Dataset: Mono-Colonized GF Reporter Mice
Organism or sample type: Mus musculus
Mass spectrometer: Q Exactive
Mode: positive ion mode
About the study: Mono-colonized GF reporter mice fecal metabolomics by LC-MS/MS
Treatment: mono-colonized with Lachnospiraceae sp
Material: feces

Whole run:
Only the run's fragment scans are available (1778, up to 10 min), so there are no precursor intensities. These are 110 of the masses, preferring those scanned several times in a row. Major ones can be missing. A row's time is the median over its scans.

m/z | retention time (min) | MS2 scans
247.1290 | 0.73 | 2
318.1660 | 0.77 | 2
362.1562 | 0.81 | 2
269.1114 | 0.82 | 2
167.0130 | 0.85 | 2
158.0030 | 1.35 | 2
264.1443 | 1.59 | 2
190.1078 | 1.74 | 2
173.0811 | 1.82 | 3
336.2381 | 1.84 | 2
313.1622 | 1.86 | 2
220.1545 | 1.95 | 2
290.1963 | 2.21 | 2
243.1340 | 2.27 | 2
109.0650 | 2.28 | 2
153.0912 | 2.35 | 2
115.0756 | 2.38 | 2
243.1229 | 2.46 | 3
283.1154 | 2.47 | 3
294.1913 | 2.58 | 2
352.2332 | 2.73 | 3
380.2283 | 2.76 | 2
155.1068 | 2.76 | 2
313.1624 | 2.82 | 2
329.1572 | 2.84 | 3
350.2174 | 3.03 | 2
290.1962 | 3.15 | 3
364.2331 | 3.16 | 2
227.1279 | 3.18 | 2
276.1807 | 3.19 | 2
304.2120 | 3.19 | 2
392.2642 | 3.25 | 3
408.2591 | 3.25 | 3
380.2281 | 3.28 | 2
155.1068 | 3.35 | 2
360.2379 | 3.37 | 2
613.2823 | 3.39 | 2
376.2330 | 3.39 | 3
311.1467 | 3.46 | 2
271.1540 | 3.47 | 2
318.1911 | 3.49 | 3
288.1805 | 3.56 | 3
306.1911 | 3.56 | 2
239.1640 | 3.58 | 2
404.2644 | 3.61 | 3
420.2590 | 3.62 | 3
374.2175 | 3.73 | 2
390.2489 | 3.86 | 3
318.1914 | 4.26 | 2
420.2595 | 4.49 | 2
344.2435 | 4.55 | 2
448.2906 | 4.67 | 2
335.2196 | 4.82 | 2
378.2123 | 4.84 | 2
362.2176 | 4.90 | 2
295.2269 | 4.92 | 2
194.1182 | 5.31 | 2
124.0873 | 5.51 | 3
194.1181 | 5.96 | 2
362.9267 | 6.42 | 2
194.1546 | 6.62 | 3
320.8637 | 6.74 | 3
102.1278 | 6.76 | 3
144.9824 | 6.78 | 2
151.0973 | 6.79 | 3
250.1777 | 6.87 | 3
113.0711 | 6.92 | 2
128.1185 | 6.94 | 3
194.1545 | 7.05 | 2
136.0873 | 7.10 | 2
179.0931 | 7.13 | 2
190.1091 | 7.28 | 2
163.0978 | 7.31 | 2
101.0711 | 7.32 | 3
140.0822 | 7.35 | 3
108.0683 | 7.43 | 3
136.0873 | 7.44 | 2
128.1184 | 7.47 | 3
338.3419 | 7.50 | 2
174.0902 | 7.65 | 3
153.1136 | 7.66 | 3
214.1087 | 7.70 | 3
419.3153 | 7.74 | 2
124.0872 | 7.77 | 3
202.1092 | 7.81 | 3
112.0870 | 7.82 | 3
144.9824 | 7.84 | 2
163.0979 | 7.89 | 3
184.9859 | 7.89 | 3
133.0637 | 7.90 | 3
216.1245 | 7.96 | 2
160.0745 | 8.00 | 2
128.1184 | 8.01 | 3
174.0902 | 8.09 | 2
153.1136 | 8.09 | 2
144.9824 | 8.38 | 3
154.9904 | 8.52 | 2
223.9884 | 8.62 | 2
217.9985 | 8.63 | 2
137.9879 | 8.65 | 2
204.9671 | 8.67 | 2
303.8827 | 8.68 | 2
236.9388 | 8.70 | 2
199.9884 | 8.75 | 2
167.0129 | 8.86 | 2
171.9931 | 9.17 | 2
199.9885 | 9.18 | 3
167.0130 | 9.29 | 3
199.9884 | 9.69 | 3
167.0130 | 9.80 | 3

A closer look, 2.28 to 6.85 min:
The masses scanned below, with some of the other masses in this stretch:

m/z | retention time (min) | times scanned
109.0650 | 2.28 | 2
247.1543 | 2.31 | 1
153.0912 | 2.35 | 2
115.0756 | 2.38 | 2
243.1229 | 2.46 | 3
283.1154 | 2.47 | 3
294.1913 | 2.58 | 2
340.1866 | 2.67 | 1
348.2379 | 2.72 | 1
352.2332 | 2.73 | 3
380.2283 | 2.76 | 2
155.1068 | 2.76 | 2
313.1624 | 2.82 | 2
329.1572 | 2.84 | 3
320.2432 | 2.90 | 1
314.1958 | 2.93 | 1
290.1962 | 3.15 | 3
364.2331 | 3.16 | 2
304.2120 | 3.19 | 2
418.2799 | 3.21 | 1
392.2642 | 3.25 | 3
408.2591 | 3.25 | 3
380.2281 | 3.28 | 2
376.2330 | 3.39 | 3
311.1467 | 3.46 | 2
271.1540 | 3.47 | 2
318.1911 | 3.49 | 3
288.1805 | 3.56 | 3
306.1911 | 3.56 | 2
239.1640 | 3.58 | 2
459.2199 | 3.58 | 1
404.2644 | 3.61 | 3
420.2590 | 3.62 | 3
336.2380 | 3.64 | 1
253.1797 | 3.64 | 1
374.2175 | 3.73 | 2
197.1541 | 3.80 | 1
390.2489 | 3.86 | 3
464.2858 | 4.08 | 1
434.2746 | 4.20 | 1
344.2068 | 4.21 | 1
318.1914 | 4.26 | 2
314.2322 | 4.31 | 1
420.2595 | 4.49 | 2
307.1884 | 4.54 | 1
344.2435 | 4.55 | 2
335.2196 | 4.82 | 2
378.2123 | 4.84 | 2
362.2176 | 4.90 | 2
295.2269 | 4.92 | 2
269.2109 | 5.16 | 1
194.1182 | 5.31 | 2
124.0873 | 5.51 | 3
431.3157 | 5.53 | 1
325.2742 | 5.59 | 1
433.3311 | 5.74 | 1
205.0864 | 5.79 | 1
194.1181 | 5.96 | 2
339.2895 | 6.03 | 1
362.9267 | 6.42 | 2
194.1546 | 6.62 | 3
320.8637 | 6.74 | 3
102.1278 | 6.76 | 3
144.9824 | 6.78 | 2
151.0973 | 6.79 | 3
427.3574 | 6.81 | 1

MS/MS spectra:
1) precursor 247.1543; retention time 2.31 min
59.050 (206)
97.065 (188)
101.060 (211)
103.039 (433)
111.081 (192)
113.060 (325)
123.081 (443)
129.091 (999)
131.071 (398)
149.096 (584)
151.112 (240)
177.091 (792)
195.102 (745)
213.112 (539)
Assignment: C12H23O5+; most likely C12H22O5 as [M+H]+. No structure assigned. Confidence 0.77.
Candidates for C12H22O5 [M+H]+, with the chance of each: CC1CCCC2(O1)OC(CCO)CC(O)C2O (0.10) | other (0.90)
Assigned peaks: 59.050 C3H7O+ | 97.065 C6H9O+ | 101.060 C5H9O2+ | 103.039 C4H7O3+ | 111.081 C7H11O+ | 113.060 C6H9O2+ | 129.091 C7H13O2+ | 131.071 C6H11O3+ | 149.096 C10H13O+ | 151.112 C10H15O+ | 177.091 C11H13O2+ | 195.102 C11H15O3+ | 213.112 C11H17O4+

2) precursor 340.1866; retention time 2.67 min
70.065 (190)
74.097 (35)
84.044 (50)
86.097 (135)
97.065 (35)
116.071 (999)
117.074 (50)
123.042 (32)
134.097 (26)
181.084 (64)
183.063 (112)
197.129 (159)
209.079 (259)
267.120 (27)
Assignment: C16H26N3O5+; most likely C16H25N3O5 as [M+H]+. No structure assigned. Confidence 0.96.
Candidates for C16H25N3O5 [M+H]+, with the chance of each: CCC(C)C(NC(=O)C1CCC(=O)N1)C(=O)N1CCCC1C(=O)O (0.23) | CC(C)CC(NC(=O)C1CCC(=O)N1)C(=O)N1CCCC1C(=O)O (0.10) | other (0.67)
Assigned peaks: 70.065 C4H8N+ | 84.044 C4H6NO+ | 86.097 C5H12N+ | 116.071 C5H10NO2+ | 183.063 C7H9N3O3+• | 197.129 C10H17N2O2+

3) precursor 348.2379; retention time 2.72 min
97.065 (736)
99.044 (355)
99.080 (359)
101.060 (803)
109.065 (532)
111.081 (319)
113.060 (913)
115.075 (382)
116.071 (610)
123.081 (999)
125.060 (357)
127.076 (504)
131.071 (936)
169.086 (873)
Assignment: Best ion formula, uncertain: C17H34NO6+. Confidence 0.80.
Assigned peaks: 97.065 C6H9O+ | 99.044 C5H7O2+ | 99.080 C6H11O+ | 101.060 C5H9O2+ | 109.065 C7H9O+ | 111.081 C7H11O+ | 113.060 C6H9O2+ | 115.075 C6H11O2+ | 125.060 C7H9O2+ | 127.076 C7H11O2+ | 131.071 C6H11O3+ | 169.086 C9H13O3+

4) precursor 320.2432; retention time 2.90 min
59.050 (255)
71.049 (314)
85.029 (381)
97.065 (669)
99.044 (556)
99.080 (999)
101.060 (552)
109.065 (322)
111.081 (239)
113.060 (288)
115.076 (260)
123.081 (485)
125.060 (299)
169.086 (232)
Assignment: C16H34NO5+; most likely C16H30O5 as [M+NH4]+. No structure assigned. Confidence 0.79.
Assigned peaks: 59.050 C3H7O+ | 71.049 C4H7O+ | 85.029 C4H5O2+ | 97.065 C6H9O+ | 99.044 C5H7O2+ | 99.080 C6H11O+ | 101.060 C5H9O2+ | 109.065 C7H9O+ | 111.081 C7H11O+ | 113.060 C6H9O2+ | 115.076 C6H11O2+ | 125.060 C7H9O2+ | 169.086 C9H13O3+

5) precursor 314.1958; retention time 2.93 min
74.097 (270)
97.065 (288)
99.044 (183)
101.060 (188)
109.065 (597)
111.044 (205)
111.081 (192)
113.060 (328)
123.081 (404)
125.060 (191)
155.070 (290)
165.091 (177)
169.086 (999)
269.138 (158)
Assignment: Composition C16H28NO5+; not identified further. Confidence 0.94.
Assigned peaks: 97.065 C6H9O+ | 99.044 C5H7O2+ | 101.060 C5H9O2+ | 109.065 C7H9O+ | 111.044 C6H7O2+ | 111.081 C7H11O+ | 113.060 C6H9O2+ | 125.060 C7H9O2+ | 155.070 C8H11O3+ | 165.091 C10H13O2+ | 169.086 C9H13O3+ | 269.138 C14H21O5+

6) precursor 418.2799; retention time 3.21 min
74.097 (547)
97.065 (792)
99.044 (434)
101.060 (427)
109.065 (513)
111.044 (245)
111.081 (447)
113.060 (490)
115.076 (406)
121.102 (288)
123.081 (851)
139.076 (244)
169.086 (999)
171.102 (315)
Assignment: Composition C21H40NO7+; not identified further. Confidence 0.94.
Assigned peaks: 97.065 C6H9O+ | 99.044 C5H7O2+ | 101.060 C5H9O2+ | 109.065 C7H9O+ | 111.044 C6H7O2+ | 111.081 C7H11O+ | 113.060 C6H9O2+ | 115.076 C6H11O2+ | 139.076 C8H11O2+ | 169.086 C9H13O3+ | 171.102 C9H15O3+

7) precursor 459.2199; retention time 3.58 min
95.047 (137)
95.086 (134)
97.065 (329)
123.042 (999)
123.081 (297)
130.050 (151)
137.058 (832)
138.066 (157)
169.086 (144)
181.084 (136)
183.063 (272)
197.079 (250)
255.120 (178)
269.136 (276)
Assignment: Best ion formula, uncertain: C20H36NaO10+. This ion alone may not settle the call. Confidence 0.68.
Assigned peaks: 95.047 C4H8NaO+ | 95.086 C7H11+ | 97.065 C6H9O+ | 123.042 C5H8NaO2+ | 137.058 C6H10NaO2+ | 169.086 C9H13O3+ | 181.084 C8H14NaO3+ | 183.063 C7H12NaO4+ | 197.079 C8H14NaO4+ | 255.120 C11H20NaO5+ | 269.136 C12H22NaO5+

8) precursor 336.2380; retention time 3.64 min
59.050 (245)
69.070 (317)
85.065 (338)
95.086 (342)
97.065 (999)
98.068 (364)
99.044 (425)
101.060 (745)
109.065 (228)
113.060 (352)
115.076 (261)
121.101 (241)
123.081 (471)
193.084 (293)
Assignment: C16H34NO6+; most likely C16H30O6 as [M+NH4]+. No structure assigned. Confidence 0.92.
Assigned peaks: 59.050 C3H7O+ | 69.070 C5H9+ | 85.065 C5H9O+ | 95.086 C7H11+ | 97.065 C6H9O+ | 99.044 C5H7O2+ | 101.060 C5H9O2+ | 109.065 C7H9O+ | 113.060 C6H9O2+ | 115.076 C6H11O2+

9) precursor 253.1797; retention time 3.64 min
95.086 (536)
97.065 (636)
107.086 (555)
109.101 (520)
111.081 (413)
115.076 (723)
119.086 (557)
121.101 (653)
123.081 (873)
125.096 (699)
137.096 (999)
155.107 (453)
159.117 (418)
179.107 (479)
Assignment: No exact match. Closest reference: Nootkatone, C=C(C)C1CCC2=CC(=O)CC(C)C2(C)C1 ([M+H]+ 219.1743), shifted by +34.0055 (+H2O2). Formula C15H24O3, [M+H]+. The formula is firmer than the structure.
Assigned peaks: 95.086 C7H11+ | 97.065 C6H9O+ | 107.086 C8H11+ | 109.101 C8H13+ | 111.081 C7H11O+ | 115.076 C6H11O2+ | 119.086 C9H11+ | 125.096 C8H13O+ | 137.096 C9H13O+ | 155.107 C9H15O2+ | 159.117 C12H15+ | 179.107 C11H15O2+

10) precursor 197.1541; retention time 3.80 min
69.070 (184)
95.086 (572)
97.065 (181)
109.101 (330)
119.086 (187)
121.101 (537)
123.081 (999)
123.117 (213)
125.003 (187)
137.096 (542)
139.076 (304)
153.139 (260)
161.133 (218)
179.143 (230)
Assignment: Composition C12H21O2+; not identified further. Confidence 1.00.
Assigned peaks: 69.070 C5H9+ | 95.086 C7H11+ | 97.065 C6H9O+ | 109.101 C8H13+ | 119.086 C9H11+ | 123.117 C9H15+ | 137.096 C9H13O+ | 139.076 C8H11O2+ | 161.133 C12H17+ | 179.143 C12H19O+

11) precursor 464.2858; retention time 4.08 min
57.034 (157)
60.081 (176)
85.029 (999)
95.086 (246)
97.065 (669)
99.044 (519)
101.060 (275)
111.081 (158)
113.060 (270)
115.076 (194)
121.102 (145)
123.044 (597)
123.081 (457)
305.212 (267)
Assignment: Composition C22H42NO9+; not identified further. This ion alone may not settle the call. Confidence 0.96.
Assigned peaks: 57.034 C3H5O+ | 60.081 C3H10N+ | 85.029 C4H5O2+ | 95.086 C7H11+ | 97.065 C6H9O+ | 99.044 C5H7O2+ | 101.060 C5H9O2+ | 111.081 C7H11O+ | 113.060 C6H9O2+ | 115.076 C6H11O2+ | 123.044 C7H7O2+ | 305.212 C19H29O3+

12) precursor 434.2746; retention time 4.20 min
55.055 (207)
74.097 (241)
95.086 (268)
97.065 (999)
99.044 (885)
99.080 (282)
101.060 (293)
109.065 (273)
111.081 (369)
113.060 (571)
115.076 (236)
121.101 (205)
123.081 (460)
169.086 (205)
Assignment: Best ion formula, uncertain: C21H40NO8+. Confidence 0.89.
Assigned peaks: 55.055 C4H7+ | 95.086 C7H11+ | 97.065 C6H9O+ | 99.044 C5H7O2+ | 99.080 C6H11O+ | 101.060 C5H9O2+ | 109.065 C7H9O+ | 111.081 C7H11O+ | 113.060 C6H9O2+ | 115.076 C6H11O2+ | 169.086 C9H13O3+

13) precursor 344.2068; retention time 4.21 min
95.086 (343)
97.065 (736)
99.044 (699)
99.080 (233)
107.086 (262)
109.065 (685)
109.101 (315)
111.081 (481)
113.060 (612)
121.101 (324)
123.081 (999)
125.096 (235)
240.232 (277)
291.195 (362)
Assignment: Best ion formula, uncertain: C17H30NO6+. Confidence 0.73.
Assigned peaks: 95.086 C7H11+ | 97.065 C6H9O+ | 99.044 C5H7O2+ | 99.080 C6H11O+ | 107.086 C8H11+ | 109.065 C7H9O+ | 109.101 C8H13+ | 111.081 C7H11O+ | 113.060 C6H9O2+ | 125.096 C8H13O+

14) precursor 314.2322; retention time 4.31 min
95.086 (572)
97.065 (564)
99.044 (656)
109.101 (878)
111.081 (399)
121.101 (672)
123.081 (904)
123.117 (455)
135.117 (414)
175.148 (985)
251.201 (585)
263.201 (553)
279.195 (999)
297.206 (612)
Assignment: C17H32NO4+; most likely C17H28O4 as [M+NH4]+. No structure assigned. Confidence 0.99.
Candidates for C17H28O4 [M+NH4]+, with the chance of each: 10-Deoxymethynolide, CCC1OC(=O)C(C)C(O)C(C)CC(C)C(=O)C=CC1C (0.10) | other (0.90)
Assigned peaks: 95.086 C7H11+ | 97.065 C6H9O+ | 99.044 C5H7O2+ | 109.101 C8H13+ | 111.081 C7H11O+ | 123.117 C9H15+ | 135.117 C10H15+ | 251.201 C16H27O2+ | 279.195 C17H27O3+ | 297.206 C17H29O4+

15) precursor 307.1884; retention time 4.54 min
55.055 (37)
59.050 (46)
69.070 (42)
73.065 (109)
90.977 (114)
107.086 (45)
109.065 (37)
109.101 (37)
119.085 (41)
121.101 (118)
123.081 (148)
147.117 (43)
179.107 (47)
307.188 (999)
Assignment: Composition C16H28NaO4+; not identified further. This ion alone may not settle the call. Confidence 0.91.
Assigned peaks: 55.055 C4H7+ | 59.050 C3H7O+ | 69.070 C5H9+ | 73.065 C4H9O+ | 107.086 C8H11+ | 109.065 C7H9O+ | 109.101 C8H13+ | 119.085 C9H11+ | 147.117 C11H15+ | 179.107 C11H15O2+ | 307.188 C16H28NaO4+ precursor

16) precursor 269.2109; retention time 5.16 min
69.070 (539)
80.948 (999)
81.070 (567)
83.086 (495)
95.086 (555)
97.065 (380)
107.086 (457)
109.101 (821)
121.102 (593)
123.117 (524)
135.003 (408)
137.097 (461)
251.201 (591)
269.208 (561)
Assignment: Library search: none. Formula: undetermined. Losses from the precursor: H2O to 251.201. Small ions: 137.097 C9H13O+, 123.117 C9H15+, 109.101 C8H13+, 107.086 C8H11+, 97.065 C6H9O+, 95.086 C7H11+, 83.086 C6H11+, 81.070 C6H9+, 69.070 C5H9+.

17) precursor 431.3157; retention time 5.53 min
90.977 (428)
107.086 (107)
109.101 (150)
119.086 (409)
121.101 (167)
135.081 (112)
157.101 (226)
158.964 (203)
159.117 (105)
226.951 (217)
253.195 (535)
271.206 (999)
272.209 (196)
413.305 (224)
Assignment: C27H43O4+; most likely C27H42O4 as [M+H]+. No structure assigned. Confidence 0.95. Class: Steroids and steroid derivatives.
Assigned peaks: 107.086 C8H11+ | 109.101 C8H13+ | 119.086 C9H11+ | 135.081 C9H11O+ | 157.101 C12H13+ | 159.117 C12H15+ | 253.195 C19H25+ | 271.206 C19H27O+ | 413.305 C27H41O3+

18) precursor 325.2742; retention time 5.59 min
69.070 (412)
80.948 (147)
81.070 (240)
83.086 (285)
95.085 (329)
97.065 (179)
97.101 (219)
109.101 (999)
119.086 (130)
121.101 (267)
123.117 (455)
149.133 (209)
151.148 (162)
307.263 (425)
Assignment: Composition C20H37O3+; not identified further. Confidence 0.99.
Assigned peaks: 69.070 C5H9+ | 81.070 C6H9+ | 83.086 C6H11+ | 95.085 C7H11+ | 97.065 C6H9O+ | 97.101 C7H13+ | 109.101 C8H13+ | 119.086 C9H11+ | 123.117 C9H15+ | 149.133 C11H17+ | 151.148 C11H19+ | 307.263 C20H35O2+

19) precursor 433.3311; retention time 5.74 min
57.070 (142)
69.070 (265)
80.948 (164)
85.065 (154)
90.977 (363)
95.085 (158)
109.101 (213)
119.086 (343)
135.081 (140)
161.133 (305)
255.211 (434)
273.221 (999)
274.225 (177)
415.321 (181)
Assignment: C27H45O4+; most likely C27H44O4 as [M+H]+. No structure assigned. Confidence 0.93.
Candidates for C27H44O4 [M+H]+, with the chance of each: Barbourgenin, CC1C2C(CC3C4CCC5CC(O)CCC5(C)C4CCC32C)OC12CCC(CO)CO2 (0.06) | CC1COC(C2(O)OC3CC4C5CCC6CC(O)CCC6(C)C5CCC4(C)C3C2C)C1 (0.05) | other (0.89)
Assigned peaks: 57.070 C4H9+ | 69.070 C5H9+ | 85.065 C5H9O+ | 95.085 C7H11+ | 109.101 C8H13+ | 119.086 C9H11+ | 135.081 C9H11O+ | 161.133 C12H17+ | 255.211 C19H27+ | 273.221 C19H29O+ | 415.321 C27H43O3+

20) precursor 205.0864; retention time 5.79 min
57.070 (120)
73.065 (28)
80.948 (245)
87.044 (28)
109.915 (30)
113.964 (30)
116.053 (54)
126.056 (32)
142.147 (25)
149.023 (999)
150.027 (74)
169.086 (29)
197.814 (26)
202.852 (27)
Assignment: Composition C12H13O3+; not identified further. Confidence 0.96.
Candidates for C12H14O4 [M+H-H2O]+, with the chance of each: Diethyl phthalate, CCOC(=O)c1ccccc1C(=O)OCC (0.22) | Monobutyl phthalate, CCCCOC(=O)c1ccccc1C(=O)O (0.06) | other (0.72)
Assigned peaks: 57.070 C4H9+ | 149.023 C8H5O3+

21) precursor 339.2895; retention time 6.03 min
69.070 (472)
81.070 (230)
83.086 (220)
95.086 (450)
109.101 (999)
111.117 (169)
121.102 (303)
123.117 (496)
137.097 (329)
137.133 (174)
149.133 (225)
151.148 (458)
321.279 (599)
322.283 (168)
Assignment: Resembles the [M+H]+ spectrum of FA 18:2 (m/z 281.2475); the precursor differs by +C3H6O. Ion C21H39O3+, neutral C21H38O3. The formula is firmer than the structure.
Assigned peaks: 69.070 C5H9+ | 81.070 C6H9+ | 83.086 C6H11+ | 95.086 C7H11+ | 109.101 C8H13+ | 111.117 C8H15+ | 123.117 C9H15+ | 137.097 C9H13O+ | 137.133 C10H17+ | 149.133 C11H17+ | 151.148 C11H19+ | 321.279 C21H37O2+

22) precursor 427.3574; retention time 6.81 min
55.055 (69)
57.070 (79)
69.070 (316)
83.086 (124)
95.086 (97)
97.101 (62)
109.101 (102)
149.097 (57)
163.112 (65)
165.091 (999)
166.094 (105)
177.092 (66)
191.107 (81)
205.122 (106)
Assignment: Composition C29H47O2+; not identified further. Confidence 0.99. Class: Prenol lipids.
Assigned peaks: 55.055 C4H7+ | 57.070 C4H9+ | 69.070 C5H9+ | 83.086 C6H11+ | 95.086 C7H11+ | 97.101 C7H13+ | 109.101 C8H13+ | 149.097 C10H13O+ | 163.112 C11H15O+ | 165.091 C10H13O2+ | 177.092 C11H13O2+ | 191.107 C12H15O2+ | 205.122 C13H17O2+

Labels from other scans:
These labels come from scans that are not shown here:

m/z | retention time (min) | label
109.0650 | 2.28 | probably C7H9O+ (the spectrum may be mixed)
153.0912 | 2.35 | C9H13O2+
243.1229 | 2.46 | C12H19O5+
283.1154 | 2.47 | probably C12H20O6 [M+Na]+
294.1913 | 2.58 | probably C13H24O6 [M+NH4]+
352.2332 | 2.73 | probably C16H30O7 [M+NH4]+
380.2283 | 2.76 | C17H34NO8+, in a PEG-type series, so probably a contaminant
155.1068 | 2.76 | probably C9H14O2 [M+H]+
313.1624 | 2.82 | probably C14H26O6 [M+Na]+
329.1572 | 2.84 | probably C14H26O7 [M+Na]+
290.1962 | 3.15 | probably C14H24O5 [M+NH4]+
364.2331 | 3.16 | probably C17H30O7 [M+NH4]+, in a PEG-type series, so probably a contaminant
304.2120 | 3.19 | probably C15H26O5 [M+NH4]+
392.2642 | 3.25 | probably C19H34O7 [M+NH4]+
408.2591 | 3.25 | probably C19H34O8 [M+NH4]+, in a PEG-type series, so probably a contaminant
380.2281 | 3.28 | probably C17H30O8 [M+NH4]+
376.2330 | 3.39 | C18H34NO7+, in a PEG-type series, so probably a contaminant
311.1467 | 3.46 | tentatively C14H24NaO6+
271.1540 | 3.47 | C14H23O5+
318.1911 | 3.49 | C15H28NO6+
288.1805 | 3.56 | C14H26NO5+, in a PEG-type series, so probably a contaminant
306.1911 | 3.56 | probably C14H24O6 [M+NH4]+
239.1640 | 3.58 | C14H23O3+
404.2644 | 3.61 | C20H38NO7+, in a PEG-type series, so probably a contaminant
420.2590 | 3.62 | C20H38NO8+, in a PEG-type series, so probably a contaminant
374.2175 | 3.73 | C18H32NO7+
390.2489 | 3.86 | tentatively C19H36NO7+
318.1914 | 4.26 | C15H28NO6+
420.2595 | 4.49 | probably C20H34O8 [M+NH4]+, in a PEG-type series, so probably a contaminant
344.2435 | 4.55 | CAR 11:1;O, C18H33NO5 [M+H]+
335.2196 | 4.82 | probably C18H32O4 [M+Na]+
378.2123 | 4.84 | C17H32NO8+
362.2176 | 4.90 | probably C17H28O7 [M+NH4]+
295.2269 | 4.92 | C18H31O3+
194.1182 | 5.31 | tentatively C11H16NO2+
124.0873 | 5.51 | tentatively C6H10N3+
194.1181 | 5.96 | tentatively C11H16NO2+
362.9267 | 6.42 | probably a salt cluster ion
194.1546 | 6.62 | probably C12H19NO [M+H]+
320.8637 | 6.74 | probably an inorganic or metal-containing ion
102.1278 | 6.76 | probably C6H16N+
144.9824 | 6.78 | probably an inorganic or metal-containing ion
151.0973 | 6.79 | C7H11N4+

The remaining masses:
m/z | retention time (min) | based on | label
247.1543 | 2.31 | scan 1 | probably C12H22O5 [M+H]+
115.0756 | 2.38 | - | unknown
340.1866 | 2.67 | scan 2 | probably C16H25N3O5 [M+H]+
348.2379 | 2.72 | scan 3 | tentatively C17H34NO6+
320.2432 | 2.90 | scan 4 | probably C16H30O5 [M+NH4]+
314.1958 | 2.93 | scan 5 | C16H28NO5+
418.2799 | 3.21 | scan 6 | C21H40NO7+
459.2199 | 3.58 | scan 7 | tentatively C20H36NaO10+
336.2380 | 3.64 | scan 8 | probably C16H30O6 [M+NH4]+
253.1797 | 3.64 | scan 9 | probably C15H24O3 [M+H]+
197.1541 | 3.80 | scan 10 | C12H21O2+
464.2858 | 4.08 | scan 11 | probably C22H42NO9+, in a PEG-type series, so probably a contaminant
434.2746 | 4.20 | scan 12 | tentatively C21H40NO8+
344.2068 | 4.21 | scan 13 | tentatively C17H30NO6+, in a PEG-type series, so probably a contaminant
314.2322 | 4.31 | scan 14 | probably C17H28O4 [M+NH4]+
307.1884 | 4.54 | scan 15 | probably C16H28NaO4+
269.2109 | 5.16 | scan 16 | unknown
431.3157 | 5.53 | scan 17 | probably C27H42O4 [M+H]+
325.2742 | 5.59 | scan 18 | C20H37O3+
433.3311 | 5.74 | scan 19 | probably C27H44O4 [M+H]+
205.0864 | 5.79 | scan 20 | C12H13O3+
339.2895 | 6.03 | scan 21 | probably C21H38O3 [M+H]+
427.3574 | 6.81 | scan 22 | C29H47O2+